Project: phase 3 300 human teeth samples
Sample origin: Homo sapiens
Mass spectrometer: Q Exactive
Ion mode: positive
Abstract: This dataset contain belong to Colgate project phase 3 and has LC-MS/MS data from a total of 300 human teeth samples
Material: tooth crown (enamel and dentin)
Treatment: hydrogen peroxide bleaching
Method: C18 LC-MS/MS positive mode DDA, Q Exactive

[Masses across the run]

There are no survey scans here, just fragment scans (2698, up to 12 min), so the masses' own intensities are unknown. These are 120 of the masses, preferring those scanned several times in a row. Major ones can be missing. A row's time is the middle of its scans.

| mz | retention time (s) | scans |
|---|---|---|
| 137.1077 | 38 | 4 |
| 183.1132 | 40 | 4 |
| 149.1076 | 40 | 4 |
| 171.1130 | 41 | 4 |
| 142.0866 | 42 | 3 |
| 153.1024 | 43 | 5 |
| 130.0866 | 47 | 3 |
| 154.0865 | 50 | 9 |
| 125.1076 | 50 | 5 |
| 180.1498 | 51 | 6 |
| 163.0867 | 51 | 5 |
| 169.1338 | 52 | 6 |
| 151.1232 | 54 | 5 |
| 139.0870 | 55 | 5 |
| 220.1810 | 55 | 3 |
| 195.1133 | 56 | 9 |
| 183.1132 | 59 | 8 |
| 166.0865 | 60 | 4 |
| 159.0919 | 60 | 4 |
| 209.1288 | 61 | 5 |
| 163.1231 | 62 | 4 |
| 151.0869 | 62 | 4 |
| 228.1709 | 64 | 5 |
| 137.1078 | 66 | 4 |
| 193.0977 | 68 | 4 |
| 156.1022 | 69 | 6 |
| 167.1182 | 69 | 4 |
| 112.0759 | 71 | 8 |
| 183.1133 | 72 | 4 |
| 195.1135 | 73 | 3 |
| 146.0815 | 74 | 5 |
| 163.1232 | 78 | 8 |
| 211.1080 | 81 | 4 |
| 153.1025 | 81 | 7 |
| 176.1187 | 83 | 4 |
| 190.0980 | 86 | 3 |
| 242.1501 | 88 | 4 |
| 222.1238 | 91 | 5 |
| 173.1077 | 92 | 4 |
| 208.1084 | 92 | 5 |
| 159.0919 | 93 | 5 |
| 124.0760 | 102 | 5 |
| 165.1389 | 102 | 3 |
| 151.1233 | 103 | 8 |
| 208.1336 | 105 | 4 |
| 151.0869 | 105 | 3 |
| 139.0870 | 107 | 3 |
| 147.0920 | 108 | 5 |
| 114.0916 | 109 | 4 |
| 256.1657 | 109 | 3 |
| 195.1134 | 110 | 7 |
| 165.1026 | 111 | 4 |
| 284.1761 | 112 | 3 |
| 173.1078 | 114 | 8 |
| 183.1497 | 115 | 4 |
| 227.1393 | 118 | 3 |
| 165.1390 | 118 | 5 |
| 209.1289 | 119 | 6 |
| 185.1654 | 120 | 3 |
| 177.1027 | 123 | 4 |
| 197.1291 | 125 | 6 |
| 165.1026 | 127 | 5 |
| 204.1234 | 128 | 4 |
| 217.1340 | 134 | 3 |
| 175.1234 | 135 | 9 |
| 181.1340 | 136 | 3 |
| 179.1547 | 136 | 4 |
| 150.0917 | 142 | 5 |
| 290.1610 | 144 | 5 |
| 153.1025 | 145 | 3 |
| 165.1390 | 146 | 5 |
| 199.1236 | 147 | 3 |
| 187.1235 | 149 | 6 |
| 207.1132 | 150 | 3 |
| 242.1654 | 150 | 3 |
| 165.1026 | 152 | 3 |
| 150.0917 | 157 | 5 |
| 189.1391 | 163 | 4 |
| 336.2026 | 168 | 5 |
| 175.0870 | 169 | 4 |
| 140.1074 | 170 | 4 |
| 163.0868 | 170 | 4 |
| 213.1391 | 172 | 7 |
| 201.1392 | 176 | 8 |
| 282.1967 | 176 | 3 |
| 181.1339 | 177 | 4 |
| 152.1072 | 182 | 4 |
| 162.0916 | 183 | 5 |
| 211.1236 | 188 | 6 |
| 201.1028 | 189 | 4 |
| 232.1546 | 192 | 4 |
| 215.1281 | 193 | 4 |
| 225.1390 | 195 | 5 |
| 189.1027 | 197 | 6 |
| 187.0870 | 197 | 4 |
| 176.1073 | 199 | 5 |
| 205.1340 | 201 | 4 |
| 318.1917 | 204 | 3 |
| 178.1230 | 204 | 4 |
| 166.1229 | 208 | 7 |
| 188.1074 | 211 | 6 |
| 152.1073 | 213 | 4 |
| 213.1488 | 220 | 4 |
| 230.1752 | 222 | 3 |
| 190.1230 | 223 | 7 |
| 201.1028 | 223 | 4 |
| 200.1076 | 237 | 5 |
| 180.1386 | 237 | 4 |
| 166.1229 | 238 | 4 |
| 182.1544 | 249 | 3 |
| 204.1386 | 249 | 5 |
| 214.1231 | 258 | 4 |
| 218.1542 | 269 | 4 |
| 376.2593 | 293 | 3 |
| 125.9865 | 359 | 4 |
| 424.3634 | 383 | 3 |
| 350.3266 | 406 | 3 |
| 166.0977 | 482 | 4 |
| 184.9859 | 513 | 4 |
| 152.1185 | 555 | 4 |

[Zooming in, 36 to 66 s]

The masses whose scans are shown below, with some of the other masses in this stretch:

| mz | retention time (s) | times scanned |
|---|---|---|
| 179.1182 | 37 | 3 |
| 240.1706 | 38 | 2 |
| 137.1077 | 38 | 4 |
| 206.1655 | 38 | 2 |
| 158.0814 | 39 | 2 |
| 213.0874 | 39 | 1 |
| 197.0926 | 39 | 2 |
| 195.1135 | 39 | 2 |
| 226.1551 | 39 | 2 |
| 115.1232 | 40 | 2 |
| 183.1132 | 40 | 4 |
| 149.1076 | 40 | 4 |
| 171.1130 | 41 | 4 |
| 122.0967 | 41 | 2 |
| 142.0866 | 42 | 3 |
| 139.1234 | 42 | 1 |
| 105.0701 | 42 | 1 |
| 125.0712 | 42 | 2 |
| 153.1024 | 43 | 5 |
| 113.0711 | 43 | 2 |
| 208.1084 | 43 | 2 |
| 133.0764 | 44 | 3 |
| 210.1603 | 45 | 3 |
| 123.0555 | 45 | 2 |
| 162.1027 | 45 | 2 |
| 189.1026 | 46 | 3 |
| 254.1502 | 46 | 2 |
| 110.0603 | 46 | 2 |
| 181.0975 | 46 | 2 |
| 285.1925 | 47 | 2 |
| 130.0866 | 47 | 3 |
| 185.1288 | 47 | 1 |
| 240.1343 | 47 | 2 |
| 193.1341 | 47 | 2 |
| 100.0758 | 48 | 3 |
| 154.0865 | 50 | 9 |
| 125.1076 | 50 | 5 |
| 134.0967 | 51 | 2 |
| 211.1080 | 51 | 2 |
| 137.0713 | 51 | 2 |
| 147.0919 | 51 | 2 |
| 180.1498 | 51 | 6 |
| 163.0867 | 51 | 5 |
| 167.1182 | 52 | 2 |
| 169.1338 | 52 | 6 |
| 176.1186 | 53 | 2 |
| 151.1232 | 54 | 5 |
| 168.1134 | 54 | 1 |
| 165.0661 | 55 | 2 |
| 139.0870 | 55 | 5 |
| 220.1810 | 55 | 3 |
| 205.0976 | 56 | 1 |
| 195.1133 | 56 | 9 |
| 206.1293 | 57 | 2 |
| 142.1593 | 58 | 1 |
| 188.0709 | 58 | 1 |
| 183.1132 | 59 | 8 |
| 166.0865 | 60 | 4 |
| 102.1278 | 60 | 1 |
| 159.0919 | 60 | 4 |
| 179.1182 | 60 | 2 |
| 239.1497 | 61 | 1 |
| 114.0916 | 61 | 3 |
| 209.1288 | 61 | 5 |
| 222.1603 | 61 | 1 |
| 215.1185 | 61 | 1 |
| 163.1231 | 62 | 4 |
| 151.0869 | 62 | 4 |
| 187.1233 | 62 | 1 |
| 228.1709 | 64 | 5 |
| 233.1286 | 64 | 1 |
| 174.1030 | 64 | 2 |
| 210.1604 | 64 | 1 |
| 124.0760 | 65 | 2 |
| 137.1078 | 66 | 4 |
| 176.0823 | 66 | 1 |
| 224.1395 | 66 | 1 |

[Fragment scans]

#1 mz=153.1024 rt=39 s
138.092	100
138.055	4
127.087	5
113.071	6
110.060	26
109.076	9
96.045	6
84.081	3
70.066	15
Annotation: The ion is C8H13N2O+.

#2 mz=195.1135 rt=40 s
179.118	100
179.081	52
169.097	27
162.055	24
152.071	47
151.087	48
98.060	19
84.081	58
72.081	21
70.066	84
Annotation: Ion formula probably C10H15N2O2+. This scan alone may not settle the call. Estimated probability 0.72.
Candidates for C10H14N2O2 [M+H]+, with the chance of each: O=C1C2CCCN2C(=O)C2CCCN12 0.17; something else 0.83
Peak formulas, by exact mass: 70.066 = C4H8N+ (C6H7NO2 lost); 72.081 = C4H10N+ (C6H5NO2 lost); 84.081 = C5H10N+ (C5H5NO2 lost); 98.060 = C5H8NO+ (C5H7NO lost); 151.087 = C8H11N2O+ (C2H4O lost); 152.071 = C8H10NO2+ (C2H5N lost); 169.097 = C8H13N2O2+ (C2H2 lost); 179.081 = C9H11N2O2+ (CH4 lost)

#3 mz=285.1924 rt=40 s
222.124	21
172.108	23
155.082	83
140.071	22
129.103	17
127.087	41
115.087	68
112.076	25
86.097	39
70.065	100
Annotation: C13H25N4O3+; most likely C13H24N4O3 as [M+H]+. No structure assigned. Estimated probability 0.90.
Peak formulas, by exact mass: 70.065 = C4H8N+; 86.097 = C5H12N+ (C8H13N3O3 lost); 112.076 = C6H10NO+ (C7H15N3O2 lost); 115.087 = C5H11N2O+ (C8H14N2O2 lost); 127.087 = C6H11N2O+ (C7H14N2O2 lost); 129.103 = C6H13N2O+ (C7H12N2O2 lost); 140.071 = C7H10NO2+ (C6H15N3O lost); 155.082 = C7H11N2O2+ (C6H14N2O lost); 172.108 = C7H14N3O2+ (C6H11NO lost); 222.124 = C11H16N3O2+

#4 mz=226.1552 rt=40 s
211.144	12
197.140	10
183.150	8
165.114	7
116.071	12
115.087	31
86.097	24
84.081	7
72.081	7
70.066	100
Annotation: Ion formula probably C11H20N3O2+. Estimated probability 0.61.
Peak formulas, by exact mass: 70.066 = C4H8N+ (C7H12N2O2 lost); 72.081 = C4H10N+ (C7H10N2O2 lost); 84.081 = C5H10N+ (C6H10N2O2 lost); 86.097 = C5H12N+ (C6H8N2O2 lost); 115.087 = C5H11N2O+ (C6H9NO lost); 116.071 = C5H10NO2+ (C6H10N2 lost); 183.150 = C10H19N2O+ (HNCO lost)

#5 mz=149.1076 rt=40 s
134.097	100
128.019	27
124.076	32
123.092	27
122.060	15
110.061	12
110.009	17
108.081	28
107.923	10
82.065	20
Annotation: The ion is C9H13N2+.

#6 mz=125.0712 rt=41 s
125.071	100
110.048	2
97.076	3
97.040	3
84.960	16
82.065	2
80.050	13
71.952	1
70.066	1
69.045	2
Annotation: Ion formula probably C6H9N2O+. Estimated probability 0.69.
Peak formulas, by exact mass: 69.045 = C3H5N2+ (C3H4O lost); 70.066 = C4H8N+ (C2HNO lost); 80.050 = C5H6N+ (CH3NO lost); 82.065 = C5H8N+ (HNCO lost); 97.040 = C4H5N2O+ (C2H4 lost); 97.076 = C5H9N2+ (CO lost); 110.048 = C5H6N2O+•; 125.071 = C6H9N2O+ precursor

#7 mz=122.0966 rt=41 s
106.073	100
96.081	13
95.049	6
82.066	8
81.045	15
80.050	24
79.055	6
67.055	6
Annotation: C8H12N+; most likely C8H11N as [M+H]+. No structure assigned. Much of the strong signal is not assigned to this ion.

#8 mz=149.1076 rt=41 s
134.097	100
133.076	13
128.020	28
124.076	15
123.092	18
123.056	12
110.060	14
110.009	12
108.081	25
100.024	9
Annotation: The ion is C9H13N2+.

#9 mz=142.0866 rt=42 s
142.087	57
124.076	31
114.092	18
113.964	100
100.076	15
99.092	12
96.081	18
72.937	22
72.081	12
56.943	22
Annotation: C7H12NO2+; most likely C7H11NO2 as [M+H]+. No structure assigned.

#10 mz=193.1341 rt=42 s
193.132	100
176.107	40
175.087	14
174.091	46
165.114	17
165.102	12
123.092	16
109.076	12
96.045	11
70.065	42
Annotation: Formula candidates: C11H17N2O+, score 0.89. If right, neutral C11H16N2O, [M+H]+. If C11H17N2O+: fragments: 176.107 C11H14NO+, 165.102 C9H13N2O+, 123.092 C7H11N2+, 109.076 C6H9N2+, 96.045 C5H6NO+, 70.065 C4H8N+. Losses from the precursor: NH3 to 176.107, C2H4 to 165.102.

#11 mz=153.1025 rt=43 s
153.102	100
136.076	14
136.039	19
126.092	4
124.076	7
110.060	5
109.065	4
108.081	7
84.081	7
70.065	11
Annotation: The ion is C8H13N2O+. Estimated probability 1.00.
Peak formulas, by exact mass: 70.065 = C4H8N+ (C4H5NO lost); 84.081 = C5H10N+ (C3H3NO lost); 108.081 = C7H10N+ (CH3NO lost); 109.065 = C7H9O+ (CH4N2 lost); 110.060 = C6H8NO+ (C2H5N lost); 124.076 = C7H10NO+ (CH3N lost); 126.092 = C7H12NO+ (HCN lost); 136.076 = C8H10NO+ (NH3 lost); 153.102 = C8H13N2O+ precursor

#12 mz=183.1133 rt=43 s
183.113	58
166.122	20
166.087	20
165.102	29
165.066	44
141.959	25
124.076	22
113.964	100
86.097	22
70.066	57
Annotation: Ion formula probably C9H15N2O2+. This scan alone may not settle the call. Estimated probability 0.84.
Peak formulas, by exact mass: 70.066 = C4H8N+ (C5H7NO2 lost); 86.097 = C5H12N+ (C4H3NO2 lost); 124.076 = C7H10NO+ (C2H5NO lost); 165.102 = C9H13N2O+ (H2O lost); 166.087 = C9H12NO2+ (NH3 lost); 183.113 = C9H15N2O2+ precursor

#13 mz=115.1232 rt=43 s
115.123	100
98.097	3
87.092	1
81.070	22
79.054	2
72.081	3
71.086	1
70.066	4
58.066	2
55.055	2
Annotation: C6H15N2+; most likely C6H14N2 as [M+H]+. No structure assigned.

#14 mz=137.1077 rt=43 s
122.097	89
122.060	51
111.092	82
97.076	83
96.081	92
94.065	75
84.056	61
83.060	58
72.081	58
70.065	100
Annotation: Ion formula probably C8H13N2+. Estimated probability 0.80.
Peak formulas, by exact mass: 70.065 = C4H8N+ (C4H5N lost); 72.081 = C4H10N+ (C4H3N lost); 83.060 = C4H7N2+ (C4H6 lost); 94.065 = C6H8N+ (C2H5N lost); 96.081 = C6H10N+ (C2H3N lost); 97.076 = C5H9N2+ (C3H4 lost); 111.092 = C6H11N2+ (C2H2 lost)

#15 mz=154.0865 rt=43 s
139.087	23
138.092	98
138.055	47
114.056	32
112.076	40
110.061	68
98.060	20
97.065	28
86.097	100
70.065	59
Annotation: Ion formula probably C8H12NO2+. Estimated probability 0.89.
Peak formulas, by exact mass: 70.065 = C4H8N+ (C4H4O2 lost); 97.065 = C6H9O+ (C2H3NO lost); 98.060 = C5H8NO+ (C3H4O lost); 110.061 = C6H8NO+ (C2H4O lost); 112.076 = C6H10NO+ (C2H2O lost); 114.056 = C5H8NO2+ (C3H4 lost); 138.055 = C7H8NO2+ (CH4 lost)

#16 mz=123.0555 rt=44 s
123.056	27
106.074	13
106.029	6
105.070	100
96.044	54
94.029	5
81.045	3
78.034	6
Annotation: C6H7N2O+; most likely C6H6N2O as [M+H]+. No structure assigned. Much of the strong signal is not assigned to this ion.

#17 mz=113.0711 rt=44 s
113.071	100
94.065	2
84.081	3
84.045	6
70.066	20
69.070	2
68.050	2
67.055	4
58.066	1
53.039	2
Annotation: C5H9N2O+; most likely C5H8N2O as [M+H]+. No structure assigned. Estimated probability 0.89.
Candidates for C5H8N2O [M+H]+, with the chance of each: 4-methyl-5,6-dihydro-1H-pyrimidin-2-one, CC1=NC(=O)NCC1 0.12; something else 0.88
Peak formulas, by exact mass: 53.039 = C4H5+ (CH4N2O lost); 58.066 = C3H8N+ (C2HNO lost); 68.050 = C4H6N+ (CH3NO lost); 70.066 = C4H8N+ (HNCO lost); 84.045 = C4H6NO+ (CH3N lost); 113.071 = C5H9N2O+ precursor

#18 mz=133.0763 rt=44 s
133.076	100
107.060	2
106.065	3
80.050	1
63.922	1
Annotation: The ion is C8H9N2+. Estimated probability 1.00.
Candidates, with the chance of each: 2-Acetyl-3-ethylpyrazine, CCc1nccnc1C(C)=O as [M+H-H2O]+ 0.25; 2-methylidene-1,3-dihydropyrrolo[2,3-b]pyridine, C=C1Cc2cccnc2N1 as [M+H]+ 0.05; 2-methylidene-1,3-dihydropyrrolo[3,2-c]pyridine, C=C1Cc2cnccc2N1 as [M+H]+ 0.04; 3-Methylpyrrolo[1,2-a]pyrazine, Cc1cn2cccc2cn1 as [M+H]+ 0.03; something else 0.63
Peak formulas, by exact mass: 80.050 = C5H6N+ (C3H3N lost); 106.065 = C7H8N+ (HCN lost); 107.060 = C6H7N2+ (C2H2 lost); 133.076 = C8H9N2+ precursor

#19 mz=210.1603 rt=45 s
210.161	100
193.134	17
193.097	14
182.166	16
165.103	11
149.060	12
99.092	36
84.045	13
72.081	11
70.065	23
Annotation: Ion formula probably C11H20N3O+. This scan alone may not settle the call. Estimated probability 0.89.
Peak formulas, by exact mass: 70.065 = C4H8N+ (C7H12N2O lost); 72.081 = C4H10N+ (C7H10N2O lost); 84.045 = C4H6NO+ (C7H14N2 lost); 99.092 = C5H11N2+ (C6H9NO lost); 165.103 = C9H13N2O+ (C2H7N lost); 182.166 = C10H20N3+ (CO lost); 193.134 = C11H17N2O+ (NH3 lost); 210.161 = C11H20N3O+ precursor

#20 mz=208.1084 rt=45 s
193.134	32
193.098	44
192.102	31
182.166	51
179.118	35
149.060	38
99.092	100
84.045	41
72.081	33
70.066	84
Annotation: The ion is C10H14N3O2+. This scan alone may not settle the call. Estimated probability 0.97.
Peak formulas, by exact mass: 70.066 = C4H8N+ (C6H6N2O2 lost); 72.081 = C4H10N+ (C6H4N2O2 lost); 84.045 = C4H6NO+ (C6H8N2O lost); 99.092 = C5H11N2+ (C5H3NO2 lost); 149.060 = C9H9O2+ (CH5N3 lost)

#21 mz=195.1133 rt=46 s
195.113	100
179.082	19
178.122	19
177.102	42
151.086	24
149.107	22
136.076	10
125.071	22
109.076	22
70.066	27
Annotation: C10H15N2O2+; most likely C10H14N2O2 as [M+H]+. No structure assigned. Estimated probability 0.84.
Candidates for C10H14N2O2 [M+H]+, with the chance of each: O=C1C2CCCN2C(=O)C2CCCN12 0.22; Laccarin, CC(O)=C1C(O)=NC2C1=NCCC2C 0.07; something else 0.71
Peak formulas, by exact mass: 70.066 = C4H8N+ (C6H7NO2 lost); 109.076 = C6H9N2+ (C4H6O2 lost); 125.071 = C6H9N2O+ (C4H6O lost); 136.076 = C8H10NO+ (C2H5NO lost); 149.107 = C9H13N2+ (CH2O2 lost); 151.086 = C8H11N2O+ (C2H4O lost); 177.102 = C10H13N2O+ (H2O lost); 179.082 = C9H11N2O2+ (CH4 lost); 195.113 = C10H15N2O2+ precursor

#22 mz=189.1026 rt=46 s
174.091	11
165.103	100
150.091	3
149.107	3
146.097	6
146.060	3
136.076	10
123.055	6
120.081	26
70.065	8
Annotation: Ion formula probably C11H13N2O+.

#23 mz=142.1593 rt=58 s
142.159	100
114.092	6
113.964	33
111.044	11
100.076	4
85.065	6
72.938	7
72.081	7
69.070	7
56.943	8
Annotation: Ion formula probably C9H20N+. This spectrum alone may not be enough to confirm it.

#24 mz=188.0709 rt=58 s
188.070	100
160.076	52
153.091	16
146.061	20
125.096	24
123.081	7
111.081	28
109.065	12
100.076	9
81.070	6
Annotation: Ion formula probably C11H10NO2+.

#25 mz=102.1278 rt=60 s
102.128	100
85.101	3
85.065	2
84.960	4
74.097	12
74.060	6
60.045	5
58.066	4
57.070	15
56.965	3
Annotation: [M+H]+ of C6H15N; best candidate, uncertain: Triethylamine, CCN(CC)CC. Estimated probability 0.70.
Candidates for C6H15N [M+H]+, with the chance of each: Triethylamine, CCN(CC)CC 0.70; something else 0.30
Peak formulas, by exact mass: 57.070 = C4H9+ (C2H7N lost); 58.066 = C3H8N+ (C3H8 lost); 74.097 = C4H12N+ (C2H4 lost); 85.101 = C6H13+ (NH3 lost); 102.128 = C6H16N+ precursor

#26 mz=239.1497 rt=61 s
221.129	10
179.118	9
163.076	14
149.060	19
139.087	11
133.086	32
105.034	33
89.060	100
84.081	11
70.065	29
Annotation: Low-mass fragments fit 139.087 C7H11N2O+, 133.086 C6H13O3+, 89.060 C4H9O2+, 84.081 C5H10N+, 70.065 C4H8N+. Commonly read as 133.086 (polyethylene glycol unit), 89.060 (polyethylene glycol unit), 70.065 (proline immonium), though other structures fit.

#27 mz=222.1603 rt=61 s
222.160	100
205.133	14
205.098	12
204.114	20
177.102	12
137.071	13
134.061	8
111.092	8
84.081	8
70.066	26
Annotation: Ion formula probably C12H20N3O+. This scan alone may not settle the call. Estimated probability 0.81.
Peak formulas, by exact mass: 70.066 = C4H8N+ (C8H12N2O lost); 84.081 = C5H10N+ (C7H10N2O lost); 111.092 = C6H11N2+ (C6H9NO lost); 134.061 = C8H8NO+ (C4H12N2 lost); 137.071 = C7H9N2O+ (C5H11N lost); 177.102 = C10H13N2O+ (C2H7N lost); 205.133 = C12H17N2O+ (NH3 lost); 222.160 = C12H20N3O+ precursor

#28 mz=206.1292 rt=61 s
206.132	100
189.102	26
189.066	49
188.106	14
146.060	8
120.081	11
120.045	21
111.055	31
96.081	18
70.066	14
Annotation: Losses from the precursor: NH3 to 189.102. Low-mass fragments fit 120.081 C8H10N+, 111.055 C5H7N2O+, 96.081 C6H10N+, 70.066 C4H8N+. Commonly read as 120.081 (phenylalanine immonium), 70.066 (proline immonium), though other structures fit.

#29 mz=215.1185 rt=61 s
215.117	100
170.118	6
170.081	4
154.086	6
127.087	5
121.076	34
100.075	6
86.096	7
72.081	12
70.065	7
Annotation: Ion formula probably C13H15N2O+. Estimated probability 0.56.
Peak formulas, by exact mass: 70.065 = C4H8N+ (C9H7NO lost); 72.081 = C4H10N+ (C9H5NO lost); 100.075 = C5H10NO+ (C8H5N lost); 121.076 = C7H9N2+ (C6H6O lost); 127.087 = C6H11N2O+ (C7H4 lost); 215.117 = C13H15N2O+ precursor

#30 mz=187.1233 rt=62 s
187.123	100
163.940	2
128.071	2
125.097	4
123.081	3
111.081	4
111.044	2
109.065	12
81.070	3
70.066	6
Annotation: Ion formula probably C12H15N2+. Another ion of the same compound would help confirm this.

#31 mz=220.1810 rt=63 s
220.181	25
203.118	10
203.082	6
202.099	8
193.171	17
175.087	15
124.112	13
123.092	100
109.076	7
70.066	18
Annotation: Ion formula probably C13H22N3+. Estimated probability 0.81.
Peak formulas, by exact mass: 70.066 = C4H8N+ (C9H14N2 lost); 109.076 = C6H9N2+ (C7H13N lost); 123.092 = C7H11N2+ (C6H11N lost); 124.112 = C8H14N+ (C5H8N2 lost); 193.171 = C12H21N2+ (HCN lost); 220.181 = C13H22N3+ precursor

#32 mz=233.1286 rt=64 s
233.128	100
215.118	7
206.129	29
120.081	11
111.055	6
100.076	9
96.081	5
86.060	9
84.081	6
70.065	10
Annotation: Ion formula probably C13H17N2O2+. Estimated probability 0.69.
Peak formulas, by exact mass: 70.065 = C4H8N+ (C9H9NO2 lost); 84.081 = C5H10N+ (C8H7NO2 lost); 86.060 = C4H8NO+ (C9H9NO lost); 96.081 = C6H10N+ (C7H7NO2 lost); 100.076 = C5H10NO+ (C8H7NO lost); 111.055 = C5H7N2O+ (C8H10O lost); 120.081 = C8H10N+ (C5H7NO2 lost); 215.118 = C13H15N2O+ (H2O lost); 233.128 = C13H17N2O2+ precursor

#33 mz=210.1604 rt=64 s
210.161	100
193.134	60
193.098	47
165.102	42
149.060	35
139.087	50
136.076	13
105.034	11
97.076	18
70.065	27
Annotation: Ion formula probably C11H20N3O+. Another ion of the same compound would help confirm this. Estimated probability 0.89.
Peak formulas, by exact mass: 70.065 = C4H8N+ (C7H12N2O lost); 97.076 = C5H9N2+ (C6H11NO lost); 105.034 = C7H5O+; 136.076 = C8H10NO+ (C3H10N2 lost); 139.087 = C7H11N2O+ (C4H9N lost); 165.102 = C9H13N2O+ (C2H7N lost); 193.134 = C11H17N2O+ (NH3 lost); 210.161 = C11H20N3O+ precursor

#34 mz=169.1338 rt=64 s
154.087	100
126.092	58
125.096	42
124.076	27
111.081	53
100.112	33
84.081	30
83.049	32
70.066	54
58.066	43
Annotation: Ion formula probably C9H17N2O+. Estimated probability 0.67.
Peak formulas, by exact mass: 58.066 = C3H8N+ (C6H9NO lost); 70.066 = C4H8N+ (C5H9NO lost); 83.049 = C5H7O+ (C4H10N2 lost); 84.081 = C5H10N+ (C4H7NO lost); 100.112 = C6H14N+ (C3H3NO lost); 111.081 = C7H11O+ (C2H6N2 lost); 124.076 = C7H10NO+ (C2H7N lost); 125.096 = C8H13O+ (CH4N2 lost); 126.092 = C7H12NO+ (C2H5N lost)

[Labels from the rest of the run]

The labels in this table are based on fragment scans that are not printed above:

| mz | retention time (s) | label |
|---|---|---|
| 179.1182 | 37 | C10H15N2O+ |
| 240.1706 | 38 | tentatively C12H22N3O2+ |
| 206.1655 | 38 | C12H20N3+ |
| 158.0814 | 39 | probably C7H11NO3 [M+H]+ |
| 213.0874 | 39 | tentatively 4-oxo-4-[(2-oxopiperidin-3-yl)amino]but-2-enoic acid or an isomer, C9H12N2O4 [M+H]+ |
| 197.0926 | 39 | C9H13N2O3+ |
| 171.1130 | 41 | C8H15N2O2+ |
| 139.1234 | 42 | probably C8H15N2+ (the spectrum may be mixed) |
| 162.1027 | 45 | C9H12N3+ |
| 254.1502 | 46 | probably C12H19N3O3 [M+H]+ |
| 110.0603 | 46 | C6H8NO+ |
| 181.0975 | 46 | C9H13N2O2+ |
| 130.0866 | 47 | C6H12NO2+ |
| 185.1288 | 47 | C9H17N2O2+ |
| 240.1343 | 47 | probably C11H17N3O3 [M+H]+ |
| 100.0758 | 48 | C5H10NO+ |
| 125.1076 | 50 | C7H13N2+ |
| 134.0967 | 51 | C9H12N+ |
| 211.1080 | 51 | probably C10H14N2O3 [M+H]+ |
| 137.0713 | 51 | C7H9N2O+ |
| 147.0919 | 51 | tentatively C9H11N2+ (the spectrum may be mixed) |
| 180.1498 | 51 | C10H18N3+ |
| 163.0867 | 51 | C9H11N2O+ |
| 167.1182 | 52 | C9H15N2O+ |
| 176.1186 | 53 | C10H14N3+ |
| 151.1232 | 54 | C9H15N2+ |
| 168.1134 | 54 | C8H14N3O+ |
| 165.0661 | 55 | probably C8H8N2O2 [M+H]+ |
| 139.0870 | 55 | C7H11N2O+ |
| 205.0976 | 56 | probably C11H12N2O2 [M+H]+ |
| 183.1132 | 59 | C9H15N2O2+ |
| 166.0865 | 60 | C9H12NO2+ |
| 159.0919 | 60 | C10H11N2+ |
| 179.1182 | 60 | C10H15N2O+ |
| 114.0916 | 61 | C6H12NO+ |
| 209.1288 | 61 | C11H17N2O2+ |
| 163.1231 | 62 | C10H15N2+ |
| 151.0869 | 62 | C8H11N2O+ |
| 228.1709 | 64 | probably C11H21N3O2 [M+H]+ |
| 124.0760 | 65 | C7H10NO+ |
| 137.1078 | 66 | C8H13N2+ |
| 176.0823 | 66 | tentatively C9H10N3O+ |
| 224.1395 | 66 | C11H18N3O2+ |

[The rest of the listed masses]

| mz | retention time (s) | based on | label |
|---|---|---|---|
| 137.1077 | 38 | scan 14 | tentatively C8H13N2+ |
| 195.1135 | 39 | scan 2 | tentatively C10H15N2O2+ |
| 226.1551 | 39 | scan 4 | tentatively C11H20N3O2+ |
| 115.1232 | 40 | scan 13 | probably C6H14N2 [M+H]+ |
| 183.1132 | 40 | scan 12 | tentatively C9H15N2O2+ |
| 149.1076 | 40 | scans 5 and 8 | probably C9H13N2+ |
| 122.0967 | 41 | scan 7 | probably C8H11N [M+H]+ (the spectrum may be mixed) |
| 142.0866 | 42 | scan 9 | probably C7H11NO2 [M+H]+ |
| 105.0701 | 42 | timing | probably [M+H-NH3]+ of the molecule that gives 122.0967 (C8H11N) |
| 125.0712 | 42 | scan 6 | tentatively C6H9N2O+ |
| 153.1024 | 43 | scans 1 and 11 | probably C8H13N2O+ |
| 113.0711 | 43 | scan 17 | probably C5H8N2O [M+H]+ |
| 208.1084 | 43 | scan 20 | probably C10H14N3O2+ |
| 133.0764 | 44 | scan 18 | C8H9N2+ |
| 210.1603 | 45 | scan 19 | tentatively C11H20N3O+ |
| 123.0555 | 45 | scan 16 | probably C6H6N2O [M+H]+ (the spectrum may be mixed) |
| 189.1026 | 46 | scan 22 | tentatively C11H13N2O+ |
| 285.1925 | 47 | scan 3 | probably C13H24N4O3 [M+H]+ |
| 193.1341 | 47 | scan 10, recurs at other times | unknown (perhaps background, or a peak's tail) |
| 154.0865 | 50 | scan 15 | tentatively C8H12NO2+ |
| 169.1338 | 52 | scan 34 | tentatively C9H17N2O+ |
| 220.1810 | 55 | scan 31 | tentatively C13H22N3+ |
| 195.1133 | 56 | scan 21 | probably C10H14N2O2 [M+H]+ |
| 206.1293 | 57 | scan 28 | unknown |
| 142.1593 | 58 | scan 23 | tentatively C9H20N+ |
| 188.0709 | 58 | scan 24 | tentatively C11H10NO2+ |
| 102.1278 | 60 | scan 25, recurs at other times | tentatively Triethylamine, C6H15N [M+H]+, usually a lab contaminant (perhaps background, or a peak's tail) |
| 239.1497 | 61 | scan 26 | unknown |
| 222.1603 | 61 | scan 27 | tentatively C12H20N3O+ |
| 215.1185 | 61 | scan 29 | tentatively C13H15N2O+ |
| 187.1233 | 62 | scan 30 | tentatively C12H15N2+ |
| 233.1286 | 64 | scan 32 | tentatively C13H17N2O2+ |
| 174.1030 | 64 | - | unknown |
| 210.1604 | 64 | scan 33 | tentatively C11H20N3O+ |

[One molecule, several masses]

- At 41 s, 2 masses probably come from one molecule, C8H11N: 122.0967 [M+H]+ and 105.0701 [M+H-NH3]+.